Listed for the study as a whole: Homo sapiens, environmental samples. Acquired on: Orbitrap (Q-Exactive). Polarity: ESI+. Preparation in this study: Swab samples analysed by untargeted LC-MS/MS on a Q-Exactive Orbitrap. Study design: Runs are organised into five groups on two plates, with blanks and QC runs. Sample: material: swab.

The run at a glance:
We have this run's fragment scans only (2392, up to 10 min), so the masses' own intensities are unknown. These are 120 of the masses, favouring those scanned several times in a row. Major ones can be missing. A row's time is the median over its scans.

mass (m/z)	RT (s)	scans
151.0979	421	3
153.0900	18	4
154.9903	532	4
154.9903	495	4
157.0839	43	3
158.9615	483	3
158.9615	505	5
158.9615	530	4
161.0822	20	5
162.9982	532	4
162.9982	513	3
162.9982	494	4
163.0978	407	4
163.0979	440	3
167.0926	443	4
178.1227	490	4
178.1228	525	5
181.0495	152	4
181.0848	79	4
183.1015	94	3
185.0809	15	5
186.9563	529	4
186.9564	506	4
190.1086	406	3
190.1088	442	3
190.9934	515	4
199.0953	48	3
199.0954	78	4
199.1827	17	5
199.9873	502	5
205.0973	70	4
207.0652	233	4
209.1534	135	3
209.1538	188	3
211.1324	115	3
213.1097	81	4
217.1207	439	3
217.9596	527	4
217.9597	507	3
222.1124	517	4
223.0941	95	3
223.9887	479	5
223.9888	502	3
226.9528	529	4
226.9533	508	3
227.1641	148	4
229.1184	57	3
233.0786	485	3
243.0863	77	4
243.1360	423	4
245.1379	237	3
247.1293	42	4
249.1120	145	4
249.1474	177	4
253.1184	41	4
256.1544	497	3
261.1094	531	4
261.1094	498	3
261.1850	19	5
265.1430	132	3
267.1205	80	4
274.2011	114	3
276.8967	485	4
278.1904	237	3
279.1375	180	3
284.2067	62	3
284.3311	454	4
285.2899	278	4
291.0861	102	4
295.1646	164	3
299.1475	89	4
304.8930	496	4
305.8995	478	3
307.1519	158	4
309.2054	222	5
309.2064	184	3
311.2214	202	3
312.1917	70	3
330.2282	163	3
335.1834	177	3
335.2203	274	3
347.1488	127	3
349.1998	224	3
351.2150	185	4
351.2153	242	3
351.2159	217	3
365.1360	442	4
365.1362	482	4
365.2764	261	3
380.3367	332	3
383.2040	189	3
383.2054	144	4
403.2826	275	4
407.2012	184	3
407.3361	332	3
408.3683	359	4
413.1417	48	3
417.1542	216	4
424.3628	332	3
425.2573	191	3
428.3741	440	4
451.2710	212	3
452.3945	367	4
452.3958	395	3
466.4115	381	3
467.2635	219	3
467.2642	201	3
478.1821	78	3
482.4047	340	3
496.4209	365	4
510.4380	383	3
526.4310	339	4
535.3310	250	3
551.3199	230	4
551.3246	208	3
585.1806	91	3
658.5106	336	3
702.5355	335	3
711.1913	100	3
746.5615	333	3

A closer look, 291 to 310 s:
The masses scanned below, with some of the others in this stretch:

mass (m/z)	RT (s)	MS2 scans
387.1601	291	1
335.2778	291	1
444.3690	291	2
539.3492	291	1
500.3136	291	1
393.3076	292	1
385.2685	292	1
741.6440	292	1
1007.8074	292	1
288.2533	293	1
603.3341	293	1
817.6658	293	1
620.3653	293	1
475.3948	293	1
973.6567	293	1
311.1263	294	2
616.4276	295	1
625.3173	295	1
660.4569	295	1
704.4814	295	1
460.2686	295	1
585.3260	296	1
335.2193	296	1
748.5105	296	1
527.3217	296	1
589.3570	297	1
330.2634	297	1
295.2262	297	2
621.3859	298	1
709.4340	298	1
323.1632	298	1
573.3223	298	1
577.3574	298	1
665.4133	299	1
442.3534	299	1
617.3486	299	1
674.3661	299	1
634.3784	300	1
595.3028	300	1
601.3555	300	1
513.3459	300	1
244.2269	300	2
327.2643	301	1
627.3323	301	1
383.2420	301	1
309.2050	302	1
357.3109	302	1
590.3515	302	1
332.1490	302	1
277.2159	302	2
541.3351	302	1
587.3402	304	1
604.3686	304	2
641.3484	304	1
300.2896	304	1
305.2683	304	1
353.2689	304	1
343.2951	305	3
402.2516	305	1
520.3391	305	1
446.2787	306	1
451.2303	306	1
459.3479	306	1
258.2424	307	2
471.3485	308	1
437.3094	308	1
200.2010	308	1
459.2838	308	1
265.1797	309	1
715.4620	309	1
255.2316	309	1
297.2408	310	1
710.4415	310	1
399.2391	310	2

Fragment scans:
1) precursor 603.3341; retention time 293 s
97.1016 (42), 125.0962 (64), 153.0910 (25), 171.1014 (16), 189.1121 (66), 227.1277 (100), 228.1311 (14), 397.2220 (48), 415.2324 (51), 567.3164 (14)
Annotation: Tentative composition C30H51O12+.
Peaks: 97.1016 C7H13+ | 125.0962 C8H13O+ | 153.0910 C9H13O2+ | 171.1014 C9H15O3+ | 189.1121 C9H17O4+ | 227.1277 C12H19O4+ | 397.2220 C21H33O7+ | 415.2324 C21H35O8+ | 567.3164 C30H47O10+ loss of 2 H2O

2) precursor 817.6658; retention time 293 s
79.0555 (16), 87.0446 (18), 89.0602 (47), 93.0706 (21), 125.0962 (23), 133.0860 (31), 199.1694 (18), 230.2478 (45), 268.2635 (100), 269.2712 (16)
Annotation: Low-mass fragments fit 133.0860 C6H13O3+, 125.0962 C8H13O+, 93.0706 C7H9+, 89.0602 C4H9O2+, 87.0446 C4H7O2+. Possible markers: 133.0860 (polyethylene glycol unit), 89.0602 (polyethylene glycol unit).

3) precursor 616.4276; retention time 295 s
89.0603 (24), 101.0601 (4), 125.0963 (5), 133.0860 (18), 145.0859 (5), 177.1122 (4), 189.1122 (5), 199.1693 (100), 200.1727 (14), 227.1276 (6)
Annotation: Ion C29H62NO12+, likely [M+NH4]+ of C29H58O12; structure open. This scan alone may not settle the call.
Peaks: 89.0603 C4H9O2+ | 101.0601 C5H9O2+ | 125.0963 C8H13O+ | 133.0860 C6H13O3+ | 145.0859 C7H13O3+ | 189.1122 C9H17O4+ | 199.1693 C12H23O2+ | 227.1276 C12H19O4+
Ranked candidates for C29H58O12 [M+NH4]+: CCCCCCCCC(=O)OCCOCCOCCOCCOCCOCCOCCOCCOCCOCCO, p=0.45 | something else, p=0.55

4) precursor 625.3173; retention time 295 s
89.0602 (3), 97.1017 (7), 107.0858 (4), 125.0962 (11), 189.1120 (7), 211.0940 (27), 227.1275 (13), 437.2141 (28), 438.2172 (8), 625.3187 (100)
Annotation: Tentative composition C30H50NaO12+.
Peaks: 89.0602 C4H9O2+ | 97.1017 C7H13+ | 107.0858 C8H11+ | 125.0962 C8H13O+ | 189.1120 C9H17O4+ | 211.0940 C9H16NaO4+ | 227.1275 C12H19O4+ | 437.2141 C21H34NaO8+ | 625.3187 C30H50NaO12+ (precursor)

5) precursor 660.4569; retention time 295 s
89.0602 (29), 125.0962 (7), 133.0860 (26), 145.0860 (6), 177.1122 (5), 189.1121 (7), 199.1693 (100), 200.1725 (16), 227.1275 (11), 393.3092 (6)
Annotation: Low-mass fragments fit 145.0860 C7H13O3+, 133.0860 C6H13O3+, 125.0962 C8H13O+, 89.0602 C4H9O2+. Possible markers: 133.0860 (polyethylene glycol unit), 89.0602 (polyethylene glycol unit). Tentative formulas, best first: C35H67NO8P+, score 0.20.

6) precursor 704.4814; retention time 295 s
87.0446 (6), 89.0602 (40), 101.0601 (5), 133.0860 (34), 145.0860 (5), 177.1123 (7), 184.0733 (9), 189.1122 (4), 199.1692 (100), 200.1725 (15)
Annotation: [M+NH4]+ of C33H66O14; best candidate, uncertain: CCCCCCCCC(=O)OCCOCCOCCOCCOCCOCCOCCOCCOCCOCCOCCOCCO. This scan alone may not settle the call.
Peaks: 87.0446 C4H7O2+ | 89.0602 C4H9O2+ | 101.0601 C5H9O2+ | 133.0860 C6H13O3+ | 145.0860 C7H13O3+ | 177.1123 C8H17O4+ | 189.1122 C9H17O4+ | 199.1692 C12H23O2+
Ranked candidates for C33H66O14 [M+NH4]+: CCCCCCCCC(=O)OCCOCCOCCOCCOCCOCCOCCOCCOCCOCCOCCOCCO, p=0.52 | something else, p=0.48

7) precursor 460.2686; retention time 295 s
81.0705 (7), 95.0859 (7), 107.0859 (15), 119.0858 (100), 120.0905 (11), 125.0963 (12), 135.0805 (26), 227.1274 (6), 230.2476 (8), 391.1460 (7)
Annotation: Tentative composition C25H35N5NaO2+. This scan alone may not settle the call.
Peaks: 81.0705 C6H9+ | 95.0859 C7H11+ | 107.0859 C8H11+ | 119.0858 C9H11+ | 125.0963 C8H13O+ | 135.0805 C9H11O+ | 227.1274 C11H16N4Na+

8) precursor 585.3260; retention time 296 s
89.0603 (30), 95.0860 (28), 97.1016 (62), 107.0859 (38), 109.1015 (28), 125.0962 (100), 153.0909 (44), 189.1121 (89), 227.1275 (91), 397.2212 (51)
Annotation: Tentative composition C30H49O11+.
Peaks: 89.0603 C4H9O2+ | 95.0860 C7H11+ | 97.1016 C7H13+ | 107.0859 C8H11+ | 109.1015 C8H13+ | 125.0962 C8H13O+ | 153.0909 C9H13O2+ | 189.1121 C9H17O4+ | 227.1275 C12H19O4+ | 397.2212 C21H33O7+

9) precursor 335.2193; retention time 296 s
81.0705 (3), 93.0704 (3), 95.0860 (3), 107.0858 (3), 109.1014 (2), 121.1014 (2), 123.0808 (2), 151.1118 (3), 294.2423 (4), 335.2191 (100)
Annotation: The ion is C18H32NaO4+.
Peaks: 81.0705 C6H9+ | 93.0704 C7H9+ | 95.0860 C7H11+ | 107.0858 C8H11+ | 109.1014 C8H13+ | 121.1014 C9H13+ | 123.0808 C8H11O+ | 151.1118 C10H15O+ | 335.2191 C18H32NaO4+ (precursor)

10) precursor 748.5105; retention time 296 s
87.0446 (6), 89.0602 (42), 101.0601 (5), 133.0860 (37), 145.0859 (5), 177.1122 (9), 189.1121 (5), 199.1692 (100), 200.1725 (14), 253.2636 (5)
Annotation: Low-mass fragments fit 133.0860 C6H13O3+, 89.0602 C4H9O2+, 87.0446 C4H7O2+. Possible markers: 133.0860 (polyethylene glycol unit), 89.0602 (polyethylene glycol unit). Tentative formulas, best first: C41H70N3O9+, score 0.43.

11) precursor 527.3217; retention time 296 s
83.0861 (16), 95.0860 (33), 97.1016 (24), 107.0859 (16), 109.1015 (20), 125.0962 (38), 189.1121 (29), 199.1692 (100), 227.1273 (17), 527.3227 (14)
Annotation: Tentative formulas, best first: C28H47O9+, score 0.87. Under C28H47O9+: peaks explained: 227.1273 C12H19O4+, 199.1692 C12H23O2+, 189.1121 C9H17O4+, 125.0962 C8H13O+, 109.1015 C8H13+, 107.0859 C8H11+, 97.1016 C7H13+, 95.0860 C7H11+, 83.0861 C6H11+.

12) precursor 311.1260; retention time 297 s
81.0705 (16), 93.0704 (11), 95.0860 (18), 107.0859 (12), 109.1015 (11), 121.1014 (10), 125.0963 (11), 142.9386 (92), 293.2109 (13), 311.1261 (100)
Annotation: Tentative composition C19H19O4+. May be an in-source fragment.
Peaks: 81.0705 C6H9+ | 93.0704 C7H9+ | 95.0860 C7H11+ | 107.0859 C8H11+ | 109.1015 C8H13+ | 121.1014 C9H13+ | 125.0963 C8H13O+ | 311.1261 C19H19O4+ (precursor)

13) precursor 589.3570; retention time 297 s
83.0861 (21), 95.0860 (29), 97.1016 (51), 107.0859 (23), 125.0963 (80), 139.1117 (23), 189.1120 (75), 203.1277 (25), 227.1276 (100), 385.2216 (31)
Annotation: Tentative composition C30H53O11+.
Peaks: 83.0861 C6H11+ | 95.0860 C7H11+ | 97.1016 C7H13+ | 107.0859 C8H11+ | 125.0963 C8H13O+ | 139.1117 C9H15O+ | 189.1120 C9H17O4+ | 203.1277 C10H19O4+ | 227.1276 C12H19O4+ | 385.2216 C20H33O7+

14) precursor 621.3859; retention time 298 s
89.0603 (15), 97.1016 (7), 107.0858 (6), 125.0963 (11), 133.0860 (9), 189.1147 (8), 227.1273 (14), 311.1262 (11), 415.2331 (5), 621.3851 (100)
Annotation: Low-mass fragments fit 133.0860 C6H13O3+, 125.0963 C8H13O+, 107.0858 C8H11+, 97.1016 C7H13+, 89.0603 C4H9O2+. Possible markers: 133.0860 (polyethylene glycol unit), 89.0603 (polyethylene glycol unit).

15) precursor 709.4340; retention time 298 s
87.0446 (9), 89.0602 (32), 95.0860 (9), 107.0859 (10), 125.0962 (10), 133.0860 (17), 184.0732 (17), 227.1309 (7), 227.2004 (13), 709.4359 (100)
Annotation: Elutes with scan 6, and the two masses fit one molecule, C33H66O14, as [M+NH4]+ there and [M+Na]+ here. From this scan alone: Low-mass fragments fit 133.0860 C6H13O3+, 125.0962 C8H13O+, 107.0859 C8H11+, 95.0860 C7H11+, 89.0602 C4H9O2+, 87.0446 C4H7O2+. Possible markers: 133.0860 (polyethylene glycol unit), 89.0602 (polyethylene glycol unit). Tentative formulas, best first: C42H61O9+, score 0.11.

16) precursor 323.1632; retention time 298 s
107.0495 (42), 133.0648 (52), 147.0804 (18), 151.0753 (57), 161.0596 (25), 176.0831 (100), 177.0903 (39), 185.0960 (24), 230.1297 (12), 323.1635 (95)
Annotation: Tentative formulas, best first: C21H23O3+, score 0.80. Under C21H23O3+: assigned ions: 185.0960 C13H13O+, 177.0903 C11H13O2+, 161.0596 C10H9O2+, 151.0753 C9H11O2+, 147.0804 C10H11O+, 133.0648 C9H9O+, 107.0495 C7H7O+.

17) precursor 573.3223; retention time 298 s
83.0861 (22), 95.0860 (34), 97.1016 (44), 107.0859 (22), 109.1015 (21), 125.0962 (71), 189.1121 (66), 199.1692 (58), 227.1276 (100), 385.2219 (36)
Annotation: Low-mass fragments fit 125.0962 C8H13O+, 109.1015 C8H13+, 107.0859 C8H11+, 97.1016 C7H13+, 95.0860 C7H11+, 83.0861 C6H11+.

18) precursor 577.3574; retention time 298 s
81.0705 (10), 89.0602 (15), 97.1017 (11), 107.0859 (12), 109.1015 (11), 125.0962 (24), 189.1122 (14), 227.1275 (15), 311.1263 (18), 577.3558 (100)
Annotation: [M+Na]+ of C27H54O11; best candidate, uncertain: CCCCCCCCC(=O)OCCOCCOCCOCCOCCOCCOCCOCCOCCO. Another ion of the same compound would help confirm this.
Peaks: 81.0705 C6H9+ | 89.0602 C4H9O2+ | 97.1017 C7H13+ | 107.0859 C8H11+ | 109.1015 C8H13+ | 125.0962 C8H13O+ | 189.1122 C9H17O4+ | 227.1275 C12H19O4+ | 577.3558 C27H54NaO11+ (precursor)

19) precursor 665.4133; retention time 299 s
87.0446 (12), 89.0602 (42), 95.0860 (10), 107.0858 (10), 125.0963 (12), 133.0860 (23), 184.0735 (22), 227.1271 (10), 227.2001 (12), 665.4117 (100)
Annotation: Low-mass fragments fit 133.0860 C6H13O3+, 125.0963 C8H13O+, 107.0858 C8H11+, 95.0860 C7H11+, 89.0602 C4H9O2+, 87.0446 C4H7O2+. Possible markers: 133.0860 (polyethylene glycol unit), 89.0602 (polyethylene glycol unit).

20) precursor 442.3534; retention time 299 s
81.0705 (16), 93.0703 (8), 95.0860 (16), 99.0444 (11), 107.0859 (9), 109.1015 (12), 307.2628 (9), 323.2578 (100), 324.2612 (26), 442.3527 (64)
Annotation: Tentative formulas, best first: C25H48NO5+, score 0.53. Under C25H48NO5+: peaks explained: 323.2578 C20H35O3+, 307.2628 C20H35O2+, 109.1015 C8H13+, 107.0859 C8H11+, 99.0444 C5H7O2+, 95.0860 C7H11+, 93.0703 C7H9+, 81.0705 C6H9+.

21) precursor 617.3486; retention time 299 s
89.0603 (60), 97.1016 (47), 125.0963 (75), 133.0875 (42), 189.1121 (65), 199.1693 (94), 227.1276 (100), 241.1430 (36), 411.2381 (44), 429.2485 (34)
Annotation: Tentative composition C31H53O12+.
Peaks: 89.0603 C4H9O2+ | 97.1016 C7H13+ | 125.0963 C8H13O+ | 189.1121 C9H17O4+ | 199.1693 C12H23O2+ | 227.1276 C12H19O4+ | 241.1430 C13H21O4+ | 411.2381 C22H35O7+ | 429.2485 C22H37O8+

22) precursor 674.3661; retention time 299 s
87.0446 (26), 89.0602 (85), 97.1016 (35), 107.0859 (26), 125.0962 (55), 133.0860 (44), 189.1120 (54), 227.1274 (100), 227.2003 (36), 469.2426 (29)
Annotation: Low-mass fragments fit 133.0860 C6H13O3+, 125.0962 C8H13O+, 107.0859 C8H11+, 97.1016 C7H13+, 89.0602 C4H9O2+, 87.0446 C4H7O2+. Possible markers: 133.0860 (polyethylene glycol unit), 89.0602 (polyethylene glycol unit).

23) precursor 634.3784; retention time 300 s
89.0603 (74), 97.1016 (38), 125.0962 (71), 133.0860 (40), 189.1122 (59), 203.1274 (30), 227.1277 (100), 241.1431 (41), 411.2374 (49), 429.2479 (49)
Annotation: Tentative composition C31H56NO12+.
Peaks: 89.0603 C4H9O2+ | 97.1016 C7H13+ | 125.0962 C8H13O+ | 133.0860 C6H13O3+ | 189.1122 C9H17O4+ | 203.1274 C10H19O4+ | 227.1277 C12H19O4+ | 241.1431 C13H21O4+ | 411.2374 C22H35O7+ | 429.2479 C22H37O8+

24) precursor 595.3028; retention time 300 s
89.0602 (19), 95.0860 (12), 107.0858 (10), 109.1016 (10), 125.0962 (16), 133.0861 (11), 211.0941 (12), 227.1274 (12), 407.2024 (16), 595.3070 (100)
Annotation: Low-mass fragments fit 133.0861 C6H13O3+, 125.0962 C8H13O+, 109.1016 C8H13+, 107.0858 C8H11+, 95.0860 C7H11+, 89.0602 C4H9O2+. Possible markers: 133.0861 (polyethylene glycol unit), 89.0602 (polyethylene glycol unit).

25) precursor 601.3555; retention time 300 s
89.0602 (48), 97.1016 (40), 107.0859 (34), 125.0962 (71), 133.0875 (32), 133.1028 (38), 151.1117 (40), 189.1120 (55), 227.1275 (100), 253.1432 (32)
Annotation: Tentative composition C31H53O11+. Another ion of the same compound would help confirm this.
Peaks: 89.0602 C4H9O2+ | 97.1016 C7H13+ | 107.0859 C8H11+ | 125.0962 C8H13O+ | 151.1117 C10H15O+ | 189.1120 C9H17O4+ | 227.1275 C12H19O4+ | 253.1432 C14H21O4+

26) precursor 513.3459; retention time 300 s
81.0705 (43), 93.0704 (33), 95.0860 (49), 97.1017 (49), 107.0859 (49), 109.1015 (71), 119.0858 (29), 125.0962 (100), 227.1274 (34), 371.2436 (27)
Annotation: Low-mass fragments fit 125.0962 C8H13O+, 119.0858 C9H11+, 109.1015 C8H13+, 107.0859 C8H11+, 97.1017 C7H13+, 95.0860 C7H11+, 93.0704 C7H9+, 81.0705 C6H9+.

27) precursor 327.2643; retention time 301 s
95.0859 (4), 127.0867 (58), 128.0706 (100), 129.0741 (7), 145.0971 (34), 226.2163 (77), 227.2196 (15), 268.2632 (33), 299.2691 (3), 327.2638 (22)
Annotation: Ion C18H35N2O3+, likely [M+H]+ of C18H34N2O3; structure open. This scan alone may not settle the call.
Peaks: 95.0859 C7H11+ | 127.0867 C6H11N2O+ | 128.0706 C6H10NO2+ | 145.0971 C6H13N2O2+ | 226.2163 C14H28NO+ | 268.2632 C17H34NO+ loss of CHNO2 | 327.2638 C18H35N2O3+ (precursor)

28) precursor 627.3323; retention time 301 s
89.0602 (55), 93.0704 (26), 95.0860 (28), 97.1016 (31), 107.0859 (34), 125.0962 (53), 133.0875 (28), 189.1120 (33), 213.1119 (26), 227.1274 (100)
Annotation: Tentative composition C26H48N6NaO10+. The call may need more than this one scan.
Peaks: 89.0602 C4H9O2+ | 93.0704 C7H9+ | 95.0860 C7H11+ | 97.1016 C7H13+ | 107.0859 C8H11+ | 125.0962 C8H13O+
Ranked candidates for C26H48N6O10 [M+Na]+: NCCCCN(O)C(=O)CCC(=O)NCCCCCN(O)C(=O)CCC(=O)NCCCCCN(O)C(=O)CCC(=O)O, p=0.24 | something else, p=0.76

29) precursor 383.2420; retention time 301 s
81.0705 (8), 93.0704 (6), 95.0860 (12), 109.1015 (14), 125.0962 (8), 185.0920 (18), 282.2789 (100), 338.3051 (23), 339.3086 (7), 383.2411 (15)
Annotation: Tentative composition C21H35O6+. Another ion of the same compound would help confirm this. Some main peaks are unassigned, so the spectrum may be mixed.

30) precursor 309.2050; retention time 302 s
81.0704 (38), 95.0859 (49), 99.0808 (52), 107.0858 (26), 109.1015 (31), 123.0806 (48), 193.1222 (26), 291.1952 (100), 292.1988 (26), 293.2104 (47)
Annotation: A weak lead: FA 18:4;O2, C18H28O4, [M+H]+.
Peaks: 81.0704 C6H9+ | 95.0859 C7H11+ | 99.0808 C6H11O+ | 107.0858 C8H11+ | 109.1015 C8H13+ | 123.0806 C8H11O+ | 193.1222 C12H17O2+ | 291.1952 C18H27O3+ loss of H2O

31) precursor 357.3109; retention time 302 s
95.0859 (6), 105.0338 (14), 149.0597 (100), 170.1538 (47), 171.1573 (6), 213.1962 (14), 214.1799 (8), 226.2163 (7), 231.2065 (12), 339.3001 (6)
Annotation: Low-mass fragments fit 95.0859 C7H11+.

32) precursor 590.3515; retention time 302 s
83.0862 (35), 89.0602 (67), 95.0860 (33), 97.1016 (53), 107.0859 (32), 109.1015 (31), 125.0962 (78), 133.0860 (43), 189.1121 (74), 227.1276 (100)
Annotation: Low-mass fragments fit 133.0860 C6H13O3+, 125.0962 C8H13O+, 109.1015 C8H13+, 107.0859 C8H11+, 97.1016 C7H13+, 95.0860 C7H11+, 89.0602 C4H9O2+, 83.0862 C6H11+. Possible markers: 133.0860 (polyethylene glycol unit), 89.0602 (polyethylene glycol unit).

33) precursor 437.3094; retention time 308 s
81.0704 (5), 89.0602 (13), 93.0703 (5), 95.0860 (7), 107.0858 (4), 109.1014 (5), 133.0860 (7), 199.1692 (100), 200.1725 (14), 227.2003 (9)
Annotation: [M+H]+ of C22H44O8; best candidate, uncertain: CCCCCCCCCC(=O)OCCOCCOCCOCCOCCOCCO. Likely class: Fatty Acyls.
Peaks: 81.0704 C6H9+ | 89.0602 C4H9O2+ | 93.0703 C7H9+ | 95.0860 C7H11+ | 109.1014 C8H13+ | 133.0860 C6H13O3+ | 199.1692 C12H23O2+ | 227.2003 C14H27O2+
Ranked candidates for C22H44O8 [M+H]+: CCCCCCCCCC(=O)OCCOCCOCCOCCOCCOCCO, p=0.53 | something else, p=0.47

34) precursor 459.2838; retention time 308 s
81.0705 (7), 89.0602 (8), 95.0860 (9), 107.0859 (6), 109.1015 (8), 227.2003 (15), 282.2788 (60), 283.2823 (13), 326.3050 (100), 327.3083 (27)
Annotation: Low-mass fragments fit 109.1015 C8H13+, 107.0859 C8H11+, 95.0860 C7H11+, 89.0602 C4H9O2+, 81.0705 C6H9+.

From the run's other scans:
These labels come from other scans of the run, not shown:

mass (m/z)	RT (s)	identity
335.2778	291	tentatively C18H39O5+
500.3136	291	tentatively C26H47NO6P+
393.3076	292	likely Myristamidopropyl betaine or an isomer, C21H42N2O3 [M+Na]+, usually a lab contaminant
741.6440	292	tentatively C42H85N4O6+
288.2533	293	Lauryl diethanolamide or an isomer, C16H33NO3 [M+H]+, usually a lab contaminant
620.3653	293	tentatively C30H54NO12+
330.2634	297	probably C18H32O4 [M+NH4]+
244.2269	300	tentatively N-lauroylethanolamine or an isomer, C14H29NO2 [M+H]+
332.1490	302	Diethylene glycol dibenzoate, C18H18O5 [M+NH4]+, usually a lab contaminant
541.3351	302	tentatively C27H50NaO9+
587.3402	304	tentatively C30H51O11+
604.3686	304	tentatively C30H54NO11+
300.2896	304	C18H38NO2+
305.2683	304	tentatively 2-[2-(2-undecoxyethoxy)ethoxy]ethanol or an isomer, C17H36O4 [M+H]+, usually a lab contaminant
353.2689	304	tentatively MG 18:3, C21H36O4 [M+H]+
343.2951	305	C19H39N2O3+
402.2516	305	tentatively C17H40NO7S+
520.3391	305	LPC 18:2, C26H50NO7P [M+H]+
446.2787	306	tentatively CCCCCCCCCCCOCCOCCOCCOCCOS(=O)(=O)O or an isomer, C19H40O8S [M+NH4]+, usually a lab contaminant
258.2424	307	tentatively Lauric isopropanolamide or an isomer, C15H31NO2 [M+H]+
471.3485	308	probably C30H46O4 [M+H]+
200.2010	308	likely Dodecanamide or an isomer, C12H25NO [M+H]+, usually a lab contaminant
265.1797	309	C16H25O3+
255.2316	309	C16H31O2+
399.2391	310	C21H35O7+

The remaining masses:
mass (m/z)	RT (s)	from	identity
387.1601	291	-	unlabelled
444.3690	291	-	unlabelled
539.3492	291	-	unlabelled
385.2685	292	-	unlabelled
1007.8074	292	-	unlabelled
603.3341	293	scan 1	tentatively C30H51O12+
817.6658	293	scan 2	unlabelled
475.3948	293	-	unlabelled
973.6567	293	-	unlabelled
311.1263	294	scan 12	tentatively C19H19O4+
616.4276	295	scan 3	probably C29H58O12 [M+NH4]+
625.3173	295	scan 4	tentatively C30H50NaO12+
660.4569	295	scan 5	unlabelled
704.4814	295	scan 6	tentatively CCCCCCCCC(=O)OCCOCCOCCOCCOCCOCCOCCOCCOCCOCCOCCOCCO, C33H66O14 [M+NH4]+, usually a lab contaminant
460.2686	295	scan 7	tentatively C25H35N5NaO2+
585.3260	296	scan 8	tentatively C30H49O11+
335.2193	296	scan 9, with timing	probably [M+Na]+ of the molecule that gives 330.2634 (C18H32O4)
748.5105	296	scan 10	unlabelled
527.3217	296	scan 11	unlabelled
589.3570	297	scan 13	tentatively C30H53O11+
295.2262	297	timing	probably [M+H-H2O]+ of the molecule that gives 330.2634 (C18H32O4)
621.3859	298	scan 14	unlabelled
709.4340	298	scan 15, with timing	probably [M+Na]+ of the molecule that gives 704.4814 (C33H66O14), usually a lab contaminant
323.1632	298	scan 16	unlabelled
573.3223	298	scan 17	unlabelled
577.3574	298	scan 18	tentatively CCCCCCCCC(=O)OCCOCCOCCOCCOCCOCCOCCOCCOCCO, C27H54O11 [M+Na]+, usually a lab contaminant
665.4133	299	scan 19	unlabelled
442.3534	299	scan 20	unlabelled
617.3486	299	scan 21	tentatively C31H53O12+
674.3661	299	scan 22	unlabelled
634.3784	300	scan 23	tentatively C31H56NO12+
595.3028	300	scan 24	unlabelled
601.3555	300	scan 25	tentatively C31H53O11+
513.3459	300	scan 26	unlabelled
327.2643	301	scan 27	probably C18H34N2O3 [M+H]+
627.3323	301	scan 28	tentatively C26H48N6NaO10+
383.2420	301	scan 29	tentatively C21H35O6+ (the spectrum may be mixed)
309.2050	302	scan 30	tentatively FA 18:4;O2, C18H28O4 [M+H]+
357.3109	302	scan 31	unlabelled
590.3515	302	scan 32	unlabelled
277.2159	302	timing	probably [M+H-2H2O]+ of the molecule that gives 330.2634 (C18H32O4)
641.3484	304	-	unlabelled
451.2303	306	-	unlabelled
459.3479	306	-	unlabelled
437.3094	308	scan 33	tentatively CCCCCCCCCC(=O)OCCOCCOCCOCCOCCOCCO, C22H44O8 [M+H]+, usually a lab contaminant
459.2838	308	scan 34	unlabelled
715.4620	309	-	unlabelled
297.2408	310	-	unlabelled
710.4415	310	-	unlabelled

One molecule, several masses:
- At 295 s, 2 masses probably come from one molecule, tentatively CCCCCCCCC(=O)OCCOCCOCCOCCOCCOCCOCCOCCOCCOCCOCCOCCO (C33H66O14), usually a lab contaminant: 704.4814 [M+NH4]+ and 709.4340 [M+Na]+.
- At 297 s, 4 masses probably come from one molecule, C18H32O4: 330.2634 [M+NH4]+, 335.2193 [M+Na]+, 295.2262 [M+H-H2O]+ and 277.2159 [M+H-2H2O]+.